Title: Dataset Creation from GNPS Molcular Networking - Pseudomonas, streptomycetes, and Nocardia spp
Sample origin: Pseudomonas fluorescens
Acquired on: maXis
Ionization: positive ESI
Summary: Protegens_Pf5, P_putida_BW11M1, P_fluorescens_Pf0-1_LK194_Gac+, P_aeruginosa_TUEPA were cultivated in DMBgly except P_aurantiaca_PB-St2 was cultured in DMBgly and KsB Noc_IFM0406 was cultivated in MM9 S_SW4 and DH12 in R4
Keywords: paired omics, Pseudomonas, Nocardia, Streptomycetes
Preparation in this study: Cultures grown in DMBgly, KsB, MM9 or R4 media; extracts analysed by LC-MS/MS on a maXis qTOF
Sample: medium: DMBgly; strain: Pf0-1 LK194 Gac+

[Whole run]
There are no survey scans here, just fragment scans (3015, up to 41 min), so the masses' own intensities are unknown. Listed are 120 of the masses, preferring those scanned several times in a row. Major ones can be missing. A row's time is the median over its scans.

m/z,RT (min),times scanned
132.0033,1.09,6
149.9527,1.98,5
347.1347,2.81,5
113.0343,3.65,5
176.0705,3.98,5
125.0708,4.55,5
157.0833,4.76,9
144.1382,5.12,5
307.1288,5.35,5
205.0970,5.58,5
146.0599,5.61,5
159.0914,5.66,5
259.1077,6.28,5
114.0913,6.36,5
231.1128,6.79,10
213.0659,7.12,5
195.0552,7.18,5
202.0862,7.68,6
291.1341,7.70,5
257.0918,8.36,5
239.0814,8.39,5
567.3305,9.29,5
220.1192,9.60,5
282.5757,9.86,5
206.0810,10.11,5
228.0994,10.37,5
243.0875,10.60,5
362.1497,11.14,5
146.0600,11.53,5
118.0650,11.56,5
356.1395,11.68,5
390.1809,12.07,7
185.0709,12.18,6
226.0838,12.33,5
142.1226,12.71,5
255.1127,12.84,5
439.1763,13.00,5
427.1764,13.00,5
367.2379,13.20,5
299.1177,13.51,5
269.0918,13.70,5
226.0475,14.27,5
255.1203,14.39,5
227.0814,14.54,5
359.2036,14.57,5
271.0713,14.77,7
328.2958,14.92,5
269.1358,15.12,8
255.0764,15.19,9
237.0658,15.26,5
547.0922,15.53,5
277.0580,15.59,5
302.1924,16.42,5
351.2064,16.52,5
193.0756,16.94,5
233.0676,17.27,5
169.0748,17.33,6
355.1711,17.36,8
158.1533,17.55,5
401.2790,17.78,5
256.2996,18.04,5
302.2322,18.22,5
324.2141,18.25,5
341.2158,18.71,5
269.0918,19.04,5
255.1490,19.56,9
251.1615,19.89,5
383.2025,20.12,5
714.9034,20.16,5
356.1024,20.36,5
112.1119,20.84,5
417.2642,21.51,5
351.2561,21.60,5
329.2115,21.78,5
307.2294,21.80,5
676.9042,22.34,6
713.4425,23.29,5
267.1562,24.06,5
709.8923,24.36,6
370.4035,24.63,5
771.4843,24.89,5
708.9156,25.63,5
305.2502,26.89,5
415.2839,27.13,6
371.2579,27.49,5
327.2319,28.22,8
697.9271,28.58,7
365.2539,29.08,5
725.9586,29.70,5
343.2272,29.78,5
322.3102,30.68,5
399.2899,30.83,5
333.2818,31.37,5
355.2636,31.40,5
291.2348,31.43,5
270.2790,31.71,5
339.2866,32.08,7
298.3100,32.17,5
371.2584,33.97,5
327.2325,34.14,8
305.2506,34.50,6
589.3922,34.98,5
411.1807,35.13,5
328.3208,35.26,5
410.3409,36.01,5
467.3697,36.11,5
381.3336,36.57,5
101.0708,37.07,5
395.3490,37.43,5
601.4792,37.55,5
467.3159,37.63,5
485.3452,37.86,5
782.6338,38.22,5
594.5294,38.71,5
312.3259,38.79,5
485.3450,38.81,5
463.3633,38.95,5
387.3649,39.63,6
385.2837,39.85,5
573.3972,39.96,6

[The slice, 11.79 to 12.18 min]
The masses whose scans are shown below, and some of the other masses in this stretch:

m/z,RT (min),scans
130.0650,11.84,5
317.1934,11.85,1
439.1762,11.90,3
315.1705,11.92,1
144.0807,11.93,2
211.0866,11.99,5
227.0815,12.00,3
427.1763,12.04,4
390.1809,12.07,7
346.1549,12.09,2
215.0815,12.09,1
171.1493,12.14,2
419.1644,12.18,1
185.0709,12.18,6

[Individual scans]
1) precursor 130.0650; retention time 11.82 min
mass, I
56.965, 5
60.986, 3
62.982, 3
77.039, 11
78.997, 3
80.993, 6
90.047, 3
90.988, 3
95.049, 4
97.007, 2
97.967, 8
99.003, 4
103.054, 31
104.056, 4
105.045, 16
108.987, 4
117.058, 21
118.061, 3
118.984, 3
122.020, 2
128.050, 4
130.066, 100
Likely formula C9H7N ([M+H]+, ion C9H8N+). (p = 0.92)

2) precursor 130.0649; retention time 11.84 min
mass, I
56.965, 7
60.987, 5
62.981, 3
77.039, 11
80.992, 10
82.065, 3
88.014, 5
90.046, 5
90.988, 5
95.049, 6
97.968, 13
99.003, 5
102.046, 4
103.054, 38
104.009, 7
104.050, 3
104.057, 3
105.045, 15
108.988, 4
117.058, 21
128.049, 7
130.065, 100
Mass differences fit HCN to 103.054. Likely formula C9H7N ([M+H]+, ion C9H8N+).

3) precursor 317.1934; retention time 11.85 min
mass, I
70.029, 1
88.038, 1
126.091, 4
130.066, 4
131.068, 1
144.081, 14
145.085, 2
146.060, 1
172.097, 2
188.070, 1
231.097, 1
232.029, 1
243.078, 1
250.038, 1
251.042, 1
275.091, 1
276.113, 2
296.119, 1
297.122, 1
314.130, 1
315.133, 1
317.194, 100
The ion is C14H30NaO6+. Another ion of the same compound would help confirm this.

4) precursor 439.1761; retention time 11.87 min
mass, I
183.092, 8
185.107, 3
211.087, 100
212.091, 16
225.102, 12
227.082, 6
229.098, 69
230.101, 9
Fragments: 229.098 C13H13N2O2+, 225.102 C14H13N2O+, 211.087 C13H11N2O+. Likely formula C26H22N4O3 ([M+H]+, ion C26H23N4O3+). (p = 0.75)

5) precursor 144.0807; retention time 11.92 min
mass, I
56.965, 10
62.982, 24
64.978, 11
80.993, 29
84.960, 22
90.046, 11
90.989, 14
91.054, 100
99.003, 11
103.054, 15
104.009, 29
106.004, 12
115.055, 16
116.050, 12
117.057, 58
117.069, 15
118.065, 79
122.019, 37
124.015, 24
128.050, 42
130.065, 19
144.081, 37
The ion is C10H10N+. (p = 1.00)

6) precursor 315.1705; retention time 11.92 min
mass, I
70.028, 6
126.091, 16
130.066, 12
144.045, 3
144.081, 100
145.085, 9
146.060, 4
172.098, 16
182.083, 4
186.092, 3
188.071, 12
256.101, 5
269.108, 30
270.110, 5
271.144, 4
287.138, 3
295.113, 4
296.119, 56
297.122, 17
Peaks explained: 188.071 C11H10NO2+, 172.098 C8H14NO3+, 144.081 C10H10N+, 130.066 C9H8N+, 126.091 C7H12NO+, 70.028 C3H4NO+. Likely formula C18H22N2O3 ([M+H]+, ion C18H23N2O3+). (p = 0.87) Likely class: Indoles and derivatives.

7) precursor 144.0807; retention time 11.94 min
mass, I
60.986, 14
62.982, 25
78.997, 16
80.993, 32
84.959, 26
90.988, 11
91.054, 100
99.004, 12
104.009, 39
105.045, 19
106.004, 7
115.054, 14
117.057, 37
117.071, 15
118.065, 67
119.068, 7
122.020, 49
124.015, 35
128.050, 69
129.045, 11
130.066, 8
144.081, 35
The ion is C10H10N+. (p = 1.00)

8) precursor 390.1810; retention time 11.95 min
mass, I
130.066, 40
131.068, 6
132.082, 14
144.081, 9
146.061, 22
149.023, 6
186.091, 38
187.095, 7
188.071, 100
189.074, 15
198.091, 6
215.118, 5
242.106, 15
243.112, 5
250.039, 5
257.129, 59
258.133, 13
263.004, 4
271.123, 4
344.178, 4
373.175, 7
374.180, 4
Likely formula C23H23N3O3 ([M+H]+, ion C23H24N3O3+). (p = 0.96).
Ranked candidates for C23H23N3O3 [M+H]+:
  O=C(CCCc1c[nH]c2ccccc12)NC(Cc1c[nH]c2ccccc12)C(=O)O, p=0.11
  not listed, p=0.89

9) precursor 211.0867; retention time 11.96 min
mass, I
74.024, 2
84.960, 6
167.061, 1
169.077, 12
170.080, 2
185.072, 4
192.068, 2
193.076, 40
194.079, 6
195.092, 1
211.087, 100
Formula C13H10N2O, ion [M+H]+. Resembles 1-acetyl beta carboline (CC(=O)c1nccc2c1[nH]c1ccccc12) but not peak for peak; possibly an isomer.

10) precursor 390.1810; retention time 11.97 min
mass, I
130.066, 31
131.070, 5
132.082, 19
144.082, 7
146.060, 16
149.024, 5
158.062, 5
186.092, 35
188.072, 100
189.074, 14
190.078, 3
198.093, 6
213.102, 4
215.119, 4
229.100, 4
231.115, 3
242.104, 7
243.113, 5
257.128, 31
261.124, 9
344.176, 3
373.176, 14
Likely formula C23H23N3O3 ([M+H]+, ion C23H24N3O3+). (p = 0.97).
Ranked candidates for C23H23N3O3 [M+H]+:
  O=C(CCCc1c[nH]c2ccccc12)NC(Cc1c[nH]c2ccccc12)C(=O)O, p=0.11
  not listed, p=0.89

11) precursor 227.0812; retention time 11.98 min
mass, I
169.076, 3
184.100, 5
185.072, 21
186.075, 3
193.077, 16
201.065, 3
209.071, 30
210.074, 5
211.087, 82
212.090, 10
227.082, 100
Mass differences fit H2O to 209.071, C2H2O to 185.072. Likely formula C13H10N2O2 ([M+H]+, ion C13H11N2O2+).

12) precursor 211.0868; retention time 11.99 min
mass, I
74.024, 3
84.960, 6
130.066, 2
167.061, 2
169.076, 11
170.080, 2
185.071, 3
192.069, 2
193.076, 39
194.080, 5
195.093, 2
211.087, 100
The ion is C13H11N2O+. (p = 1.00) Likely class: Harmala alkaloids.

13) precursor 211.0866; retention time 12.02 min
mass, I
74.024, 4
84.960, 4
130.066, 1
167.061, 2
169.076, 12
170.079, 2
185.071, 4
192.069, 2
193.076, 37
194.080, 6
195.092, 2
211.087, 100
Assigned ions: 193.076 C13H9N2+, 169.076 C11H9N2+. The ion is C13H11N2O+. (p = 1.00) Likely class: Harmala alkaloids.

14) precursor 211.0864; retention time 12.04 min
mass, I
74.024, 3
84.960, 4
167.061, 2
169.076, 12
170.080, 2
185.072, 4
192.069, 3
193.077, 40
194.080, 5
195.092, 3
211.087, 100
Fragment formulas: 193.077 C13H9N2+, 185.072 C11H9N2O+, 169.076 C11H9N2+. C13H10N2O, [M+H]+: 1-acetyl beta carboline or an isomer (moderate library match). CC(=O)c1nccc2c1[nH]c1ccccc12

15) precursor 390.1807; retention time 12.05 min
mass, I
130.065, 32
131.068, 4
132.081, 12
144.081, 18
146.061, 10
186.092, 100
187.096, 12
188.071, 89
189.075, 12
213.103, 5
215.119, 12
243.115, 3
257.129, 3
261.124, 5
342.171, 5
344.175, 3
Likely formula C23H23N3O3 ([M+H]+, ion C23H24N3O3+). (p = 0.99).
Ranked candidates for C23H23N3O3 [M+H]+:
  O=C(CCCc1c[nH]c2ccccc12)NC(Cc1c[nH]c2ccccc12)C(=O)O, p=0.11
  not listed, p=0.89

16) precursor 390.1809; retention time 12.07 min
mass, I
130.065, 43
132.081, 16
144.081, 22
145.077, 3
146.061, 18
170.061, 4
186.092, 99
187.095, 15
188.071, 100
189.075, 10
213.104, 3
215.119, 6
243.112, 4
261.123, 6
Assigned ions: 188.071 C11H10NO2+, 186.092 C12H12NO+, 144.081 C10H10N+, 130.065 C9H8N+. Likely formula C23H23N3O3 ([M+H]+, ion C23H24N3O3+). (p = 0.99).
Ranked candidates for C23H23N3O3 [M+H]+:
  O=C(CCCc1c[nH]c2ccccc12)NC(Cc1c[nH]c2ccccc12)C(=O)O, p=0.11
  not listed, p=0.89

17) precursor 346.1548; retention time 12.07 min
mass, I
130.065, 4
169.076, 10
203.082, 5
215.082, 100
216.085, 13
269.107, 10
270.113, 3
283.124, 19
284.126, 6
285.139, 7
Assigned ions: 283.124 C20H15N2+, 269.107 C19H13N2+, 215.082 C12H11N2O2+. Tentatively O=C(O)C1Cc2c([nH]c3ccccc23)C(Cc2c[nH]c3ccccc23)N1 (C21H19N3O2, [M+H]+). (p = 0.62).
Ranked candidates for C21H19N3O2 [M+H]+:
  O=C(O)C1Cc2c([nH]c3ccccc23)C(Cc2c[nH]c3ccccc23)N1, p=0.62
  O=C(O)C1Cc2c([nH]c3ccccc23)C(Cc2cc3ccccc3[nH]2)N1, p=0.04
  not listed, p=0.34

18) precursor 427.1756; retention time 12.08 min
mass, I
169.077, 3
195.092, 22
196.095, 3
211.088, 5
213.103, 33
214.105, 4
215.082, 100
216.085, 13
Fragment formulas: 215.082 C12H11N2O2+, 213.103 C13H13N2O+. Likely formula C25H22N4O3 ([M+H]+, ion C25H23N4O3+). (p = 0.73)

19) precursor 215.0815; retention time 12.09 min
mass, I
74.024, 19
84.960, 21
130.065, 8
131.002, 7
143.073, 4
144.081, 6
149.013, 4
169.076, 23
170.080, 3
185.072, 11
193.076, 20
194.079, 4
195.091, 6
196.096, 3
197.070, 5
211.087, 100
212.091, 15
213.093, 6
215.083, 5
Mass differences fit CH2O to 185.072, CH2O2 to 169.076. Fragments: 185.072 C11H9N2O+, 169.076 C11H9N2+, 144.081 C10H10N+, 130.065 C9H8N+, 74.024 C2H4NO2+. Best ion formula, uncertain: C12H11N2O2+. Some main peaks are unassigned, so the spectrum may be mixed.

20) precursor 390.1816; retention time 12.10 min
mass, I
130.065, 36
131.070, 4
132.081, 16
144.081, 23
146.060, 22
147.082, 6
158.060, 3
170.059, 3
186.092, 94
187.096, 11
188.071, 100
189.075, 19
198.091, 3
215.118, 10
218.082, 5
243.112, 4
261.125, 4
Likely formula C23H23N3O3 ([M+H]+, ion C23H24N3O3+). (p = 0.98).
Ranked candidates for C23H23N3O3 [M+H]+:
  O=C(CCCc1c[nH]c2ccccc12)NC(Cc1c[nH]c2ccccc12)C(=O)O, p=0.11
  not listed, p=0.89

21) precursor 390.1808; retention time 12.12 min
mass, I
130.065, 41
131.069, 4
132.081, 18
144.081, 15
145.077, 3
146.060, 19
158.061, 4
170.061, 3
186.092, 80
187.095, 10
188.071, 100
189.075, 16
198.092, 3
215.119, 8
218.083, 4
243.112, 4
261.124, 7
Assigned ions: 188.071 C11H10NO2+, 186.092 C12H12NO+. Likely formula C23H23N3O3 ([M+H]+, ion C23H24N3O3+). (p = 0.99).
Ranked candidates for C23H23N3O3 [M+H]+:
  O=C(CCCc1c[nH]c2ccccc12)NC(Cc1c[nH]c2ccccc12)C(=O)O, p=0.11
  not listed, p=0.89

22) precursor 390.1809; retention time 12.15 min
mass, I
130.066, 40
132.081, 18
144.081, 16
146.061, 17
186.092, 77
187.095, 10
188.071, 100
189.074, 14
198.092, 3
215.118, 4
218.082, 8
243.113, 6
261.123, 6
Fragments: 188.071 C11H10NO2+, 186.092 C12H12NO+, 130.066 C9H8N+. Likely formula C23H23N3O3 ([M+H]+, ion C23H24N3O3+). (p = 0.99).
Ranked candidates for C23H23N3O3 [M+H]+:
  O=C(CCCc1c[nH]c2ccccc12)NC(Cc1c[nH]c2ccccc12)C(=O)O, p=0.11
  not listed, p=0.89

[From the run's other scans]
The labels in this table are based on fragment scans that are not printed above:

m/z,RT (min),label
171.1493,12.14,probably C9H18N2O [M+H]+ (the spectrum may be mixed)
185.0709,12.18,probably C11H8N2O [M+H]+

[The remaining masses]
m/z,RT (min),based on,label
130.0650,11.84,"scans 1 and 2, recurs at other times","probably C9H7N [M+H]+ (perhaps background, or a peak's tail)"
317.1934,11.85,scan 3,probably C14H30NaO6+
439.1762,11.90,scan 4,probably C26H22N4O3 [M+H]+
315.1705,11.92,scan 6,probably C18H22N2O3 [M+H]+
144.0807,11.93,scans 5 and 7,C10H10N+
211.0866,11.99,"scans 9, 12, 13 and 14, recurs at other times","tentatively 1-acetyl beta carboline or an isomer, C13H10N2O [M+H]+ (perhaps background, or a peak's tail)"
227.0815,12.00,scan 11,probably C13H10N2O2 [M+H]+
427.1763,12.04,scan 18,probably C25H22N4O3 [M+H]+
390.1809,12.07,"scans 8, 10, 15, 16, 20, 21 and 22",probably C23H23N3O3 [M+H]+
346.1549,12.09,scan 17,"tentatively O=C(O)C1Cc2c([nH]c3ccccc23)C(Cc2c[nH]c3ccccc23)N1, C21H19N3O2 [M+H]+"
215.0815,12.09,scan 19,tentatively C12H11N2O2+ (the spectrum may be mixed)
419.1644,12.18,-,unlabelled